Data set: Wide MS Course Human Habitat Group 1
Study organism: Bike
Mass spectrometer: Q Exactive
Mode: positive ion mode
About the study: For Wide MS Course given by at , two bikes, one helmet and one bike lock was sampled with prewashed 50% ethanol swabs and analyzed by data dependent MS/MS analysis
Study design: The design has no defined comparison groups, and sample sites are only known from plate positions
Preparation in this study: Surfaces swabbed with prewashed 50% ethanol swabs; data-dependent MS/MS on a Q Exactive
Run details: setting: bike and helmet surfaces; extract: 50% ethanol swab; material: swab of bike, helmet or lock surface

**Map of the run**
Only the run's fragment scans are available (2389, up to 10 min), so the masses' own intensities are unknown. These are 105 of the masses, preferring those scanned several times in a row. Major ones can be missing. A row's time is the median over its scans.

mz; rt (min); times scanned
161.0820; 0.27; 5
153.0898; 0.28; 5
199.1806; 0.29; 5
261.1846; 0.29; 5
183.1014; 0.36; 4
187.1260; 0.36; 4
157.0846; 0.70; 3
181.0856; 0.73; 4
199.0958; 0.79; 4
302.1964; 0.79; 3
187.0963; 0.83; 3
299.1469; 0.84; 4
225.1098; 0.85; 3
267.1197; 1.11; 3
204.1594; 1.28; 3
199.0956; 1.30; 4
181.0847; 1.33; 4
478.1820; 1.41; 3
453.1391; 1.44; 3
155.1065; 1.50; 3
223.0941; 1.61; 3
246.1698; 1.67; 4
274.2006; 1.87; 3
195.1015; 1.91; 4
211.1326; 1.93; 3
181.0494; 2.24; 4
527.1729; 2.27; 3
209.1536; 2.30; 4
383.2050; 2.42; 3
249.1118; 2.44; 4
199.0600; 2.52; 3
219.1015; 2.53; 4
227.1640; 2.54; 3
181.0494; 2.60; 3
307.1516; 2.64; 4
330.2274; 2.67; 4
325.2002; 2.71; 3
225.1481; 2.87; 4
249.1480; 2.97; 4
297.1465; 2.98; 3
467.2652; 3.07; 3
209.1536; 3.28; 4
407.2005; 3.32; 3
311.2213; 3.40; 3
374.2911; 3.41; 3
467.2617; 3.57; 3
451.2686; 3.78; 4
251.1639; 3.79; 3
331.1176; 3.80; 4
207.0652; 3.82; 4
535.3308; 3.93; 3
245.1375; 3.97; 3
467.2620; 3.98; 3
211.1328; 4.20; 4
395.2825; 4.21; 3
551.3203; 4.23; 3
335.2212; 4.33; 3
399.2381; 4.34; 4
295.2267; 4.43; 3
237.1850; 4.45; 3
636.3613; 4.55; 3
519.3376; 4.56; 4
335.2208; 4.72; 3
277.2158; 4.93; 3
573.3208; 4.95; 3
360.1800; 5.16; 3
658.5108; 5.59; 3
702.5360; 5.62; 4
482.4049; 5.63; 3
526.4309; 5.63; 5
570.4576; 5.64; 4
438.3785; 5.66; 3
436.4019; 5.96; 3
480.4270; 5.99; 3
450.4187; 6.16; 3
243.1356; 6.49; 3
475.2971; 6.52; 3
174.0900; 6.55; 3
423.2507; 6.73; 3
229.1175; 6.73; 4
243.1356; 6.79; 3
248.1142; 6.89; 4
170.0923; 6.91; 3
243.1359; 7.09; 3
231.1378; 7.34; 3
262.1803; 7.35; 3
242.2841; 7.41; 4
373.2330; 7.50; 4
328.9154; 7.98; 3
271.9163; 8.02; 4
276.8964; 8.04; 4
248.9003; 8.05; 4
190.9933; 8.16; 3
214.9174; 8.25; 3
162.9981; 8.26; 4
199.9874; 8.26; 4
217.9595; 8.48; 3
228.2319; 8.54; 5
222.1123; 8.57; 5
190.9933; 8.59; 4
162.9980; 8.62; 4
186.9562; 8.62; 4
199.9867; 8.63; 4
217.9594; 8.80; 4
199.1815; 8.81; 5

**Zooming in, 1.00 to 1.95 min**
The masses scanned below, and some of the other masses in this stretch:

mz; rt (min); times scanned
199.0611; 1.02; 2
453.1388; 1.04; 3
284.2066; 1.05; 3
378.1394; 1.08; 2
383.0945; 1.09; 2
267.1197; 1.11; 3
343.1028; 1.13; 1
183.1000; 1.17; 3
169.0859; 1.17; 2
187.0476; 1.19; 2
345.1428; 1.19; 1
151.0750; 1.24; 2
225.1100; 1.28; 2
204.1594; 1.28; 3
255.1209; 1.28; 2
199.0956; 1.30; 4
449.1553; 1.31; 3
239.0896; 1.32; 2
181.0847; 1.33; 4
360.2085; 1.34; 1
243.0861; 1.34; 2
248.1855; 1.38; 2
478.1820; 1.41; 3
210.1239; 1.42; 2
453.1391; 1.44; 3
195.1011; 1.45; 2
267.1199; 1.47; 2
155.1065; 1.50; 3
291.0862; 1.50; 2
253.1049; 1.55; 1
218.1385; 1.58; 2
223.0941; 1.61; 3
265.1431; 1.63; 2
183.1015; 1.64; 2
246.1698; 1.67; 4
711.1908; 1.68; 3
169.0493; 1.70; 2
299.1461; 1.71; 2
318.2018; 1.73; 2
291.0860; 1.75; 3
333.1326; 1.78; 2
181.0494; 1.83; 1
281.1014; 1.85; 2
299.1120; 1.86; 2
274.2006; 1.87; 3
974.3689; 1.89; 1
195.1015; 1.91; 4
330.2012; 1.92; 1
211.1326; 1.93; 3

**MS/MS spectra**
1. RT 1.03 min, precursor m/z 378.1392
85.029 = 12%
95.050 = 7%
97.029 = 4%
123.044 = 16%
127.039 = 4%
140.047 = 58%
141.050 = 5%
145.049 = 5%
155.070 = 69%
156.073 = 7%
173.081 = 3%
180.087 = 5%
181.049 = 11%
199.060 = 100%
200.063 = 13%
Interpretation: Glucosyringic acid, COc1cc(C(=O)O)cc(OC)c1OC1OC(CO)C(O)C(O)C1O or a close isomer (C15H20O10, [M+NH4]+).
Annotated peaks: 85.029: C4H5O2+; 95.050: C6H7O+; 97.029: C5H5O2+; 123.044: C7H7O2+; 140.047: C7H8O3+•; 145.049: C6H9O4+; 155.070: C8H11O3+; 180.087: C6H14NO5+ (loss of C9H10O5); 181.049: C9H9O4+ (loss of C6H15NO6); 199.060: C9H11O5+ (loss of C6H13NO5)
Chance of each structure for C15H20O10 [M+NH4]+: Glucosyringic acid, COc1cc(C(=O)O)cc(OC)c1OC1OC(CO)C(O)C(O)C1O, p=0.40; Benzoic acid + 1O, 2MeO, O-Hex, COc1cc(C(=O)OC2OC(CO)C(O)C(O)C2O)cc(OC)c1O, p=0.12; none of these, p=0.48

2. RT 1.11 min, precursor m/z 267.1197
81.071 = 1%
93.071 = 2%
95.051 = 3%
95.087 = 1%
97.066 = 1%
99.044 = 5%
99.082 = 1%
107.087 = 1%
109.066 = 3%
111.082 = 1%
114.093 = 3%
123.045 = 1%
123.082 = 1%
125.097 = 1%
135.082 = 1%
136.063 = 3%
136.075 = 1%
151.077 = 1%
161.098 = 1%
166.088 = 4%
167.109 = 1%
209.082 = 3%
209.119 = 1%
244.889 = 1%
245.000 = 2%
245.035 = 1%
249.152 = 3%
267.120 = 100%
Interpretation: Fragments with one fitting formula: 99.044 C5H7O2+.

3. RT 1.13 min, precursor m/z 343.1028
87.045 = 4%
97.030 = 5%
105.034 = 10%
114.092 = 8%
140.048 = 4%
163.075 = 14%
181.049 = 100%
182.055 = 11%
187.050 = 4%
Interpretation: Losses from the precursor: C6H10O5 to 181.049. Fragments with one fitting formula: 114.092 C6H12NO+.

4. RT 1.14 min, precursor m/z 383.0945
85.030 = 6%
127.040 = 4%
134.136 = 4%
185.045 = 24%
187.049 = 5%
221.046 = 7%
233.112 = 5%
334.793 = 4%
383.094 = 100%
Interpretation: Elutes with scan 1, and together they fit one molecule, C15H20O10, as [M+NH4]+ there and [M+Na]+ here. So this ion is probably C15H20NaO10+.

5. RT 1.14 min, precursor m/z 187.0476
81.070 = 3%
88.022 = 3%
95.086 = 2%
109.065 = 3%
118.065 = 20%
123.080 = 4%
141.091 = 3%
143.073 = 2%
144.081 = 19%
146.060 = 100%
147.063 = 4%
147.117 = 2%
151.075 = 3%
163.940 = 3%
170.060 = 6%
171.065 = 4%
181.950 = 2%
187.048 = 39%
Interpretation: Fragments with one fitting formula: 118.065 C8H8N+.

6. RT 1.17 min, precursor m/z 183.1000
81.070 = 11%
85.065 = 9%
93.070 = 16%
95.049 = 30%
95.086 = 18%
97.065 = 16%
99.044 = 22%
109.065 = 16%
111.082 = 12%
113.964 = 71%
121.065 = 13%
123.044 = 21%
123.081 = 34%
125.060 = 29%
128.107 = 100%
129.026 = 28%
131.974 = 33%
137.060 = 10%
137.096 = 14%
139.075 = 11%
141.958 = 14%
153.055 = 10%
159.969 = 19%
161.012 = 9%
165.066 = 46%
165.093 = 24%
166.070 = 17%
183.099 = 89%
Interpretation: Fragments with one fitting formula: 153.055 C8H9O3+, 137.096 C9H13O+, 125.060 C7H9O2+, 123.044 C7H7O2+, 121.065 C8H9O+, 109.065 C7H9O+, 99.044 C5H7O2+, 97.065 C6H9O+, 95.086 C7H11+, 95.049 C6H7O+, 93.070 C7H9+, 85.065 C5H9O+.

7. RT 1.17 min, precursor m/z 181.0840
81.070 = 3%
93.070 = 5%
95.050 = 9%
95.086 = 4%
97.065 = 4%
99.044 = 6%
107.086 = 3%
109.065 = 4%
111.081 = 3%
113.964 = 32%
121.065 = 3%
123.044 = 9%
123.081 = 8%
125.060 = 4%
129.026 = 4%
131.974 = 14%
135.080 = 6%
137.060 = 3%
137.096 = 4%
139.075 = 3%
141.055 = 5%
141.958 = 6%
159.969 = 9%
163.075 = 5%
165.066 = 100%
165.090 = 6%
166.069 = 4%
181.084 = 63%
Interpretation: Tentative composition C8H14NaO3+. The call may need more than this one scan. Much of the strong signal is not assigned to this ion.

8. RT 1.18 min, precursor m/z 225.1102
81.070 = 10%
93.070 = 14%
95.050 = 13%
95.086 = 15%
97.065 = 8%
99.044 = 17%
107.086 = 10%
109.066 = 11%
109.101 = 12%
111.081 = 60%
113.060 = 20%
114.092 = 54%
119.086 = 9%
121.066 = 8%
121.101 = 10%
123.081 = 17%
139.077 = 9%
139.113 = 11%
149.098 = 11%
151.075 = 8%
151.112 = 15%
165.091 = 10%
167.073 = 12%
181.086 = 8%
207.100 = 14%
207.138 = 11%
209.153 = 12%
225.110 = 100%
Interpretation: Tentative composition C10H18NaO4+.
Annotated peaks: 81.070: C6H9+ (loss of C4H9NaO4); 93.070: C7H9+; 95.050: C6H7O+; 95.086: C7H11+ (loss of C3H7NaO4); 97.065: C6H9O+ (loss of C4H9NaO3); 99.044: C5H7O2+ (loss of C5H11NaO2); 107.086: C8H11+; 109.101: C8H13+ (loss of C2H5NaO4); 111.081: C7H11O+ (loss of C3H7NaO3); 113.060: C6H9O2+ (loss of C4H9NaO2); 119.086: C9H11+; 151.075: C9H11O2+; 151.112: C10H15O+; 165.091: C10H13O2+; 207.100: C10H16NaO3+ (loss of H2O); 225.110: C10H18NaO4+ precursor
Chance of each structure for C10H18O4 [M+Na]+: Sebacic acid, O=C(O)CCCCCCCCC(=O)O, p=0.12; none of these, p=0.88

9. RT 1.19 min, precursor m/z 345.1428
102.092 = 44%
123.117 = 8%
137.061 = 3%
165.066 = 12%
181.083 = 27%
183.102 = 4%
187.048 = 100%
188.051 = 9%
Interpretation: Fragments with one fitting formula: 123.117 C9H15+, 102.092 C5H12NO+.

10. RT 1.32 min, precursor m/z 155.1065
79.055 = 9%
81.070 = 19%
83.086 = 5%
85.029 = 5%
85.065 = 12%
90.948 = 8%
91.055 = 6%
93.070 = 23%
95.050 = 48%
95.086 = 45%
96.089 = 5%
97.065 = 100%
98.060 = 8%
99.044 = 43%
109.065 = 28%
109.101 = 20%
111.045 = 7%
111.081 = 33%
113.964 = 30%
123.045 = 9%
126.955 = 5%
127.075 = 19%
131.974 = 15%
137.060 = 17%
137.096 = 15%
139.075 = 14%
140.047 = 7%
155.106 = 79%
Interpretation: The ion is C9H15O2+.
Annotated peaks: 79.055: C6H7+ (loss of C3H8O2); 81.070: C6H9+ (loss of C3H6O2); 83.086: C6H11+ (loss of C3H4O2); 85.029: C4H5O2+ (loss of C5H10); 85.065: C5H9O+ (loss of C4H6O); 91.055: C7H7+; 93.070: C7H9+ (loss of C2H6O2); 95.050: C6H7O+ (loss of C3H8O); 95.086: C7H11+ (loss of C2H4O2); 97.065: C6H9O+ (loss of C3H6O); 99.044: C5H7O2+ (loss of C4H8); 109.065: C7H9O+ (loss of C2H6O); 109.101: C8H13+ (loss of CH2O2); 111.045: C6H7O2+ (loss of C3H8); 111.081: C7H11O+ (loss of C2H4O); 127.075: C7H11O2+ (loss of C2H4); 137.096: C9H13O+ (loss of H2O); 139.075: C8H11O2+ (loss of CH4); 155.106: C9H15O2+ precursor

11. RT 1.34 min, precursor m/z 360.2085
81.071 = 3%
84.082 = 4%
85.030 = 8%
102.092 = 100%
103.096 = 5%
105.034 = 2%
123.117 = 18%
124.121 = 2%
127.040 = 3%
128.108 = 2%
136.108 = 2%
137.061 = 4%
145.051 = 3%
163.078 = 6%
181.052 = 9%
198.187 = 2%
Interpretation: Fragments with one fitting formula: 123.117 C9H15+, 102.092 C5H12NO+.

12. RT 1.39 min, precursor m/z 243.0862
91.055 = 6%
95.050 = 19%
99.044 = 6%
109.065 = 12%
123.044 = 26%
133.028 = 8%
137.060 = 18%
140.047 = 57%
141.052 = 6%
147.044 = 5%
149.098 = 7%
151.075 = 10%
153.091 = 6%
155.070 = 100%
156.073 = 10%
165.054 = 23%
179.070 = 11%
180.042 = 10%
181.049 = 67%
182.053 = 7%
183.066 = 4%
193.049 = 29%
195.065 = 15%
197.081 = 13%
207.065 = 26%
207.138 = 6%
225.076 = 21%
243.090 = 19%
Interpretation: C11H15O6+; most likely C11H14O6 as [M+H]+. No structure assigned. Class: Organooxygen compounds.
Annotated peaks: 91.055: C7H7+ (loss of C4H8O6); 95.050: C6H7O+ (loss of C5H8O5); 99.044: C5H7O2+ (loss of C6H8O4); 109.065: C7H9O+ (loss of C4H6O5); 123.044: C7H7O2+ (loss of C4H8O4); 133.028: C8H5O2+; 137.060: C8H9O2+ (loss of C3H6O4); 140.047: C7H8O3+•; 147.044: C9H7O2+; 151.075: C9H11O2+ (loss of C2H4O4); 153.091: C9H13O2+ (loss of C2H2O4); 155.070: C8H11O3+ (loss of C3H4O3); 165.054: C9H9O3+ (loss of C2H6O3); 179.070: C10H11O3+ (loss of CH2O2 + H2O); 180.042: C9H8O4+•; 181.049: C9H9O4+ (loss of C2H6O2); 183.066: C9H11O4+ (loss of C2H4O2); 193.049: C10H9O4+; 195.065: C10H11O4+ (loss of CH4O2); 197.081: C10H13O4+ (loss of CH2O2); 207.065: C11H11O4+ (loss of 2 H2O); 225.076: C11H13O5+ (loss of H2O)
Chance of each structure for C11H14O6 [M+H]+: 2,3-dihydroxy-1-(4-hydroxy-3,5-dimethoxyphenyl)propan-1-one, COc1cc(C(=O)C(O)CO)cc(OC)c1O, p=0.48; methyl 2-hydroxy-2-(4-hydroxy-3,5-dimethoxyphenyl)acetate, COC(=O)C(O)c1cc(OC)c(O)c(OC)c1, p=0.04; none of these, p=0.48

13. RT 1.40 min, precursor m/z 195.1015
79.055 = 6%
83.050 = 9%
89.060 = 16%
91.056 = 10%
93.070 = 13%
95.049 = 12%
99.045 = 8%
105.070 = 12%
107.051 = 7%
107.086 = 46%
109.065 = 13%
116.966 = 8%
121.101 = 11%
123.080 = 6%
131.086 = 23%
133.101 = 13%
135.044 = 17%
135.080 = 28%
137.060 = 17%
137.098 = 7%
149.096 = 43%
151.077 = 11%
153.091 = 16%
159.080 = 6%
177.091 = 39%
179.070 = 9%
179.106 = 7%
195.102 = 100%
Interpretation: The ion is C11H15O3+.
Annotated peaks: 79.055: C6H7+ (loss of C5H8O3); 83.050: C5H7O+ (loss of C6H8O2); 93.070: C7H9+ (loss of C4H6O3); 95.049: C6H7O+ (loss of C5H8O2); 99.045: C5H7O2+ (loss of C6H8O); 105.070: C8H9+ (loss of C3H6O3); 107.086: C8H11+ (loss of C3H4O3); 109.065: C7H9O+ (loss of C4H6O2); 131.086: C10H11+ (loss of CH2O2 + H2O); 133.101: C10H13+ (loss of CH2O3); 135.044: C8H7O2+ (loss of C3H8O); 137.060: C8H9O2+ (loss of C3H6O); 149.096: C10H13O+ (loss of CH2O2); 153.091: C9H13O2+ (loss of C2H2O); 159.080: C11H11O+ (loss of 2 H2O); 177.091: C11H13O2+ (loss of H2O); 179.070: C10H11O3+ (loss of CH4); 195.102: C11H15O3+ precursor

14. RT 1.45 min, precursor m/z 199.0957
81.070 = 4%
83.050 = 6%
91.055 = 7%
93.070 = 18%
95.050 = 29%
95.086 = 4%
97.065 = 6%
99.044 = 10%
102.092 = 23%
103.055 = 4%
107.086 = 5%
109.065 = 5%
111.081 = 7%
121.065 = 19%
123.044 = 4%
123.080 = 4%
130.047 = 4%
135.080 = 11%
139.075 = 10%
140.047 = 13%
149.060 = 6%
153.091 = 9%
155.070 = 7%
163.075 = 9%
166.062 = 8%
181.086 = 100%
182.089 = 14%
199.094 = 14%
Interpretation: The ion is C10H15O4+.
Annotated peaks: 81.070: C6H9+ (loss of C4H6O4); 83.050: C5H7O+ (loss of C5H8O3); 91.055: C7H7+ (loss of C3H8O4); 93.070: C7H9+ (loss of C3H6O4); 95.050: C6H7O+ (loss of C4H8O3); 95.086: C7H11+ (loss of C3H4O4); 97.065: C6H9O+ (loss of C4H6O3); 99.044: C5H7O2+ (loss of C5H8O2); 107.086: C8H11+ (loss of C2H4O4); 109.065: C7H9O+ (loss of C3H6O3); 111.081: C7H11O+ (loss of C3H4O3); 121.065: C8H9O+ (loss of C2H6O3); 139.075: C8H11O2+ (loss of C2H4O2); 140.047: C7H8O3+•; 149.060: C9H9O2+; 153.091: C9H13O2+ (loss of CH2O2); 155.070: C8H11O3+ (loss of C2H4O); 163.075: C10H11O2+ (loss of 2 H2O); 181.086: C10H13O3+ (loss of H2O); 199.094: C10H15O4+ precursor

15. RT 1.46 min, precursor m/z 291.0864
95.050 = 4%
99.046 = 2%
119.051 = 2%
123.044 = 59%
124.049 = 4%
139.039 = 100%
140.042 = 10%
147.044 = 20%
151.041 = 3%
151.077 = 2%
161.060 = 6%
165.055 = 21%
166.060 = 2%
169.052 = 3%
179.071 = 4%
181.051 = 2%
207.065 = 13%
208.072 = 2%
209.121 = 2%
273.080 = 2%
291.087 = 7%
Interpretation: [M+H]+, C15H14O6, c1c(O)cc(O)c2c1OC(c1ccc(O)c(O)c1)C(O)C2, epicatechin [level 2] The spectrum does not separate it from 3`,4,4`,5,7-Pentahydroxyflavan (Oc1cc(O)c2c(c1)OC(c1ccc(O)c(O)c1)CC2O). Compound class: Phenylpropanoids and polyketides > Flavonoids.
Annotated peaks: 95.050: C6H7O+ (loss of C9H8O5); 123.044: C7H7O2+ (loss of C8H8O4); 139.039: C7H7O3+ (loss of C8H8O3); 147.044: C9H7O2+ (loss of C6H8O4); 161.060: C10H9O2+ (loss of C5H6O4); 165.055: C9H9O3+ (loss of C6H6O3); 179.071: C10H11O3+ (loss of C5H4O3); 207.065: C11H11O4+ (loss of C4H4O2); 291.087: C15H15O6+ precursor

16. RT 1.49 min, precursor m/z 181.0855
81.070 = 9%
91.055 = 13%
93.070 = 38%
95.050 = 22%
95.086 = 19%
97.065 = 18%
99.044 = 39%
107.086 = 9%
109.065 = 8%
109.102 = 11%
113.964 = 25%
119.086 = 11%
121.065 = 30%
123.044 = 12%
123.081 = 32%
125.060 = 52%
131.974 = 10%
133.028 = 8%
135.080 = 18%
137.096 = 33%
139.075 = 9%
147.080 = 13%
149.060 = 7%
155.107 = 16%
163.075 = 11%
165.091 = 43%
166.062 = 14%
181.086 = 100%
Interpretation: Tentative composition C10H13O3+.
Annotated peaks: 81.070: C6H9+ (loss of C4H4O3); 91.055: C7H7+ (loss of C3H6O3); 93.070: C7H9+ (loss of C3H4O3); 95.050: C6H7O+ (loss of C4H6O2); 95.086: C7H11+ (loss of C3H2O3); 97.065: C6H9O+ (loss of C4H4O2); 99.044: C5H7O2+ (loss of C5H6O); 107.086: C8H11+ (loss of C2H2O3); 109.065: C7H9O+ (loss of C3H4O2); 109.102: C8H13+ (loss of C2O3); 119.086: C9H11+ (loss of CH2O3); 121.065: C8H9O+ (loss of C2H4O2); 123.044: C7H7O2+ (loss of C3H6O); 125.060: C7H9O2+ (loss of C3H4O); 133.028: C8H5O2+; 137.096: C9H13O+ (loss of CO2); 139.075: C8H11O2+ (loss of C2H2O); 149.060: C9H9O2+ (loss of CH4O); 163.075: C10H11O2+ (loss of H2O); 166.062: C9H10O3+•; 181.086: C10H13O3+ precursor

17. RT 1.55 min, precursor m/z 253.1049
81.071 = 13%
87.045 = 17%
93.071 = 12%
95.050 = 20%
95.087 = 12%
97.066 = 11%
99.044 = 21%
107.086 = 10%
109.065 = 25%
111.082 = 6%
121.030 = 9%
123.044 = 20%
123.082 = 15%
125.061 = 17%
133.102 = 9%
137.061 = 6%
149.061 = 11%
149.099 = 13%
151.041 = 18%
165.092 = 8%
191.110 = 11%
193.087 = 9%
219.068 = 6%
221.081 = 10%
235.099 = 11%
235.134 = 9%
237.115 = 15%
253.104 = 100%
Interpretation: C11H18NaO5+; most likely C11H18O5 as [M+Na]+. No structure assigned.

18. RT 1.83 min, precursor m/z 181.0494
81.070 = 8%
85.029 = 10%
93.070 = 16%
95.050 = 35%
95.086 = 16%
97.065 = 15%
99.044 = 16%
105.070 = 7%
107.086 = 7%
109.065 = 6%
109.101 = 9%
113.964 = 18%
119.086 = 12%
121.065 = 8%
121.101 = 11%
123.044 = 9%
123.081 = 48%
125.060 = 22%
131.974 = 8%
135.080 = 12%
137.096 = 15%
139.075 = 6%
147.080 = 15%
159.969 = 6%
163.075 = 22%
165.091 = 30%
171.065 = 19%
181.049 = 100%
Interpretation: The ion is C9H9O4+. Much of the strong signal is not assigned to this ion.

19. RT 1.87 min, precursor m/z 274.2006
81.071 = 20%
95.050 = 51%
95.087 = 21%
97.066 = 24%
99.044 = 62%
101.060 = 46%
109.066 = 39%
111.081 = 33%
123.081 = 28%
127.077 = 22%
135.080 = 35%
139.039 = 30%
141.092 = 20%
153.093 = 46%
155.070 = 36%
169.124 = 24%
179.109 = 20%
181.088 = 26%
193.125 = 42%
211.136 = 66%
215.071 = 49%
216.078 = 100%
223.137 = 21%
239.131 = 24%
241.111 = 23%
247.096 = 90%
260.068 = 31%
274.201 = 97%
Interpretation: Tentative composition C14H28NO4+. A better scan would help confirm this. Much of the strong signal is not assigned to this ion.

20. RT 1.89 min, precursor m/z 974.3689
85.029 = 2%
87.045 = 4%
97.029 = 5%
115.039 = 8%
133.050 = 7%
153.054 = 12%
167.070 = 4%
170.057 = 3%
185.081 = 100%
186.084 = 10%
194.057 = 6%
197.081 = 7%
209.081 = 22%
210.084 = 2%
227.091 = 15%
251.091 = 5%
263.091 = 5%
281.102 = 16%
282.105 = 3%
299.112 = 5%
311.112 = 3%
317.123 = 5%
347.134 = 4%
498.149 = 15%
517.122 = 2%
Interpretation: Tentative composition C40H64NO26+.
Annotated peaks: 87.045: C4H7O2+; 97.029: C5H5O2+; 115.039: C5H7O3+; 133.050: C5H9O4+; 153.054: C8H9O3+; 185.081: C9H13O4+; 197.081: C10H13O4+; 209.081: C11H13O4+; 227.091: C11H15O5+; 251.091: C13H15O5+; 263.091: C14H15O5+; 281.102: C14H17O6+; 299.112: C14H19O7+; 317.123: C14H21O8+; 347.134: C15H23O9+; 498.149: C36H20NO2+

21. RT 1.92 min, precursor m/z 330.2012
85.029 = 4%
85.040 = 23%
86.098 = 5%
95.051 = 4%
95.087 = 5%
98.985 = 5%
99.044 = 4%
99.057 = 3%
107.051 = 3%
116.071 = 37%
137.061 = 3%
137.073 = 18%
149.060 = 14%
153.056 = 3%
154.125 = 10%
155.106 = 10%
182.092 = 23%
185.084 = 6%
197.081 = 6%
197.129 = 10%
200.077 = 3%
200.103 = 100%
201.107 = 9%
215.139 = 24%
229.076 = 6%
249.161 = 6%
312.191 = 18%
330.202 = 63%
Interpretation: Losses from the precursor: H2O to 312.191. Candidate ion formulas, none certain: C15H28N3O5+ 0.76. Top candidate: [M+H]+ of C15H27N3O5. If C15H28N3O5+: fragments: 312.191 C15H26N3O4+, 215.139 C10H19N2O3+, 200.103 C8H14N3O3+, 197.129 C10H17N2O2+, 197.081 C10H13O4+, 182.092 C8H12N3O2+, 155.106 C9H15O2+, 149.060 C9H9O2+, 116.071 C5H10NO2+, 99.044 C5H7O2+, 85.040 C3H5N2O+, 85.029 C4H5O2+.

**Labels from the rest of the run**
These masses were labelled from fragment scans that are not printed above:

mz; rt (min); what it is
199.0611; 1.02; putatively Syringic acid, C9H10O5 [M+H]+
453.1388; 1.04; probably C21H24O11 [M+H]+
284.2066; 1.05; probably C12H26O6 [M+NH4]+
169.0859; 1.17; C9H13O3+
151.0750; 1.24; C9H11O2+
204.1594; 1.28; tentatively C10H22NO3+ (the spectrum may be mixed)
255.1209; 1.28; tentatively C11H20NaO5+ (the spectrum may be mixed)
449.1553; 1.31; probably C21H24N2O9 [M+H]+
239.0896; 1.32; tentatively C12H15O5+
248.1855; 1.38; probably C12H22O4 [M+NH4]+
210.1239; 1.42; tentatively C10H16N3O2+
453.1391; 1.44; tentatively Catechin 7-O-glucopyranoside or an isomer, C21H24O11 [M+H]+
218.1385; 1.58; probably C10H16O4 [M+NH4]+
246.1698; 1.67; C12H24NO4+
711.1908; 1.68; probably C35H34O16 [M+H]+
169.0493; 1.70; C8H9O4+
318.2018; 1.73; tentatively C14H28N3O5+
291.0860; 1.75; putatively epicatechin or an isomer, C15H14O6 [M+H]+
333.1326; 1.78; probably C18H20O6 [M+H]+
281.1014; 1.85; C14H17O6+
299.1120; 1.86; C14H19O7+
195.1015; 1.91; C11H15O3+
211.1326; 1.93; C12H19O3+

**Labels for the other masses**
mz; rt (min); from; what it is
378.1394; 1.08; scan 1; Glucosyringic acid or an isomer, C15H20O10 [M+NH4]+
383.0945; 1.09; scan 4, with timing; probably [M+Na]+ of the molecule that gives 378.1394 (Glucosyringic acid or an isomer)
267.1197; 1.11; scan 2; unassigned
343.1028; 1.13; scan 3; unassigned
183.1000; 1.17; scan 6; unassigned
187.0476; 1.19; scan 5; unassigned
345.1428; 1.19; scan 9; unassigned
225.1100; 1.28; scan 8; tentatively C10H18NaO4+
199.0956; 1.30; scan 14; C10H15O4+
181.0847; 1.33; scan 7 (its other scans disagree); tentatively C8H14NaO3+ (the spectrum may be mixed)
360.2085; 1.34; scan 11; unassigned
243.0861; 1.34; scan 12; probably C11H14O6 [M+H]+
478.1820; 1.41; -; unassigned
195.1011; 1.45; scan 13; C11H15O3+
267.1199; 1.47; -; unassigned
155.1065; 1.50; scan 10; C9H15O2+
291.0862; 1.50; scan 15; putatively epicatechin or an isomer, C15H14O6 [M+H]+
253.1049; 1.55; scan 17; probably C11H18O5 [M+Na]+
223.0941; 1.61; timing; probably [M+Na]+ of the molecule that gives 218.1385 (C10H16O4)
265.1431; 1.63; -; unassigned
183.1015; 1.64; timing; probably [M+H-H2O]+ of the molecule that gives 218.1385 (C10H16O4)
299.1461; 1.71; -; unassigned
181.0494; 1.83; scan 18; probably C9H9O4+ (the spectrum may be mixed)
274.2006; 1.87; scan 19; tentatively C14H28NO4+ (the spectrum may be mixed)
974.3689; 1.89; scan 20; tentatively C40H64NO26+
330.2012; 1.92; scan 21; unassigned

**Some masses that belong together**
- At 1.08 min, 2 masses probably come from one molecule, Glucosyringic acid or an isomer (C15H20O10): 378.1394 [M+NH4]+ and 383.0945 [M+Na]+.
- At 1.58 min, 3 masses probably come from one molecule, C10H16O4: 218.1385 [M+NH4]+, 223.0941 [M+Na]+ and 183.1015 [M+H-H2O]+.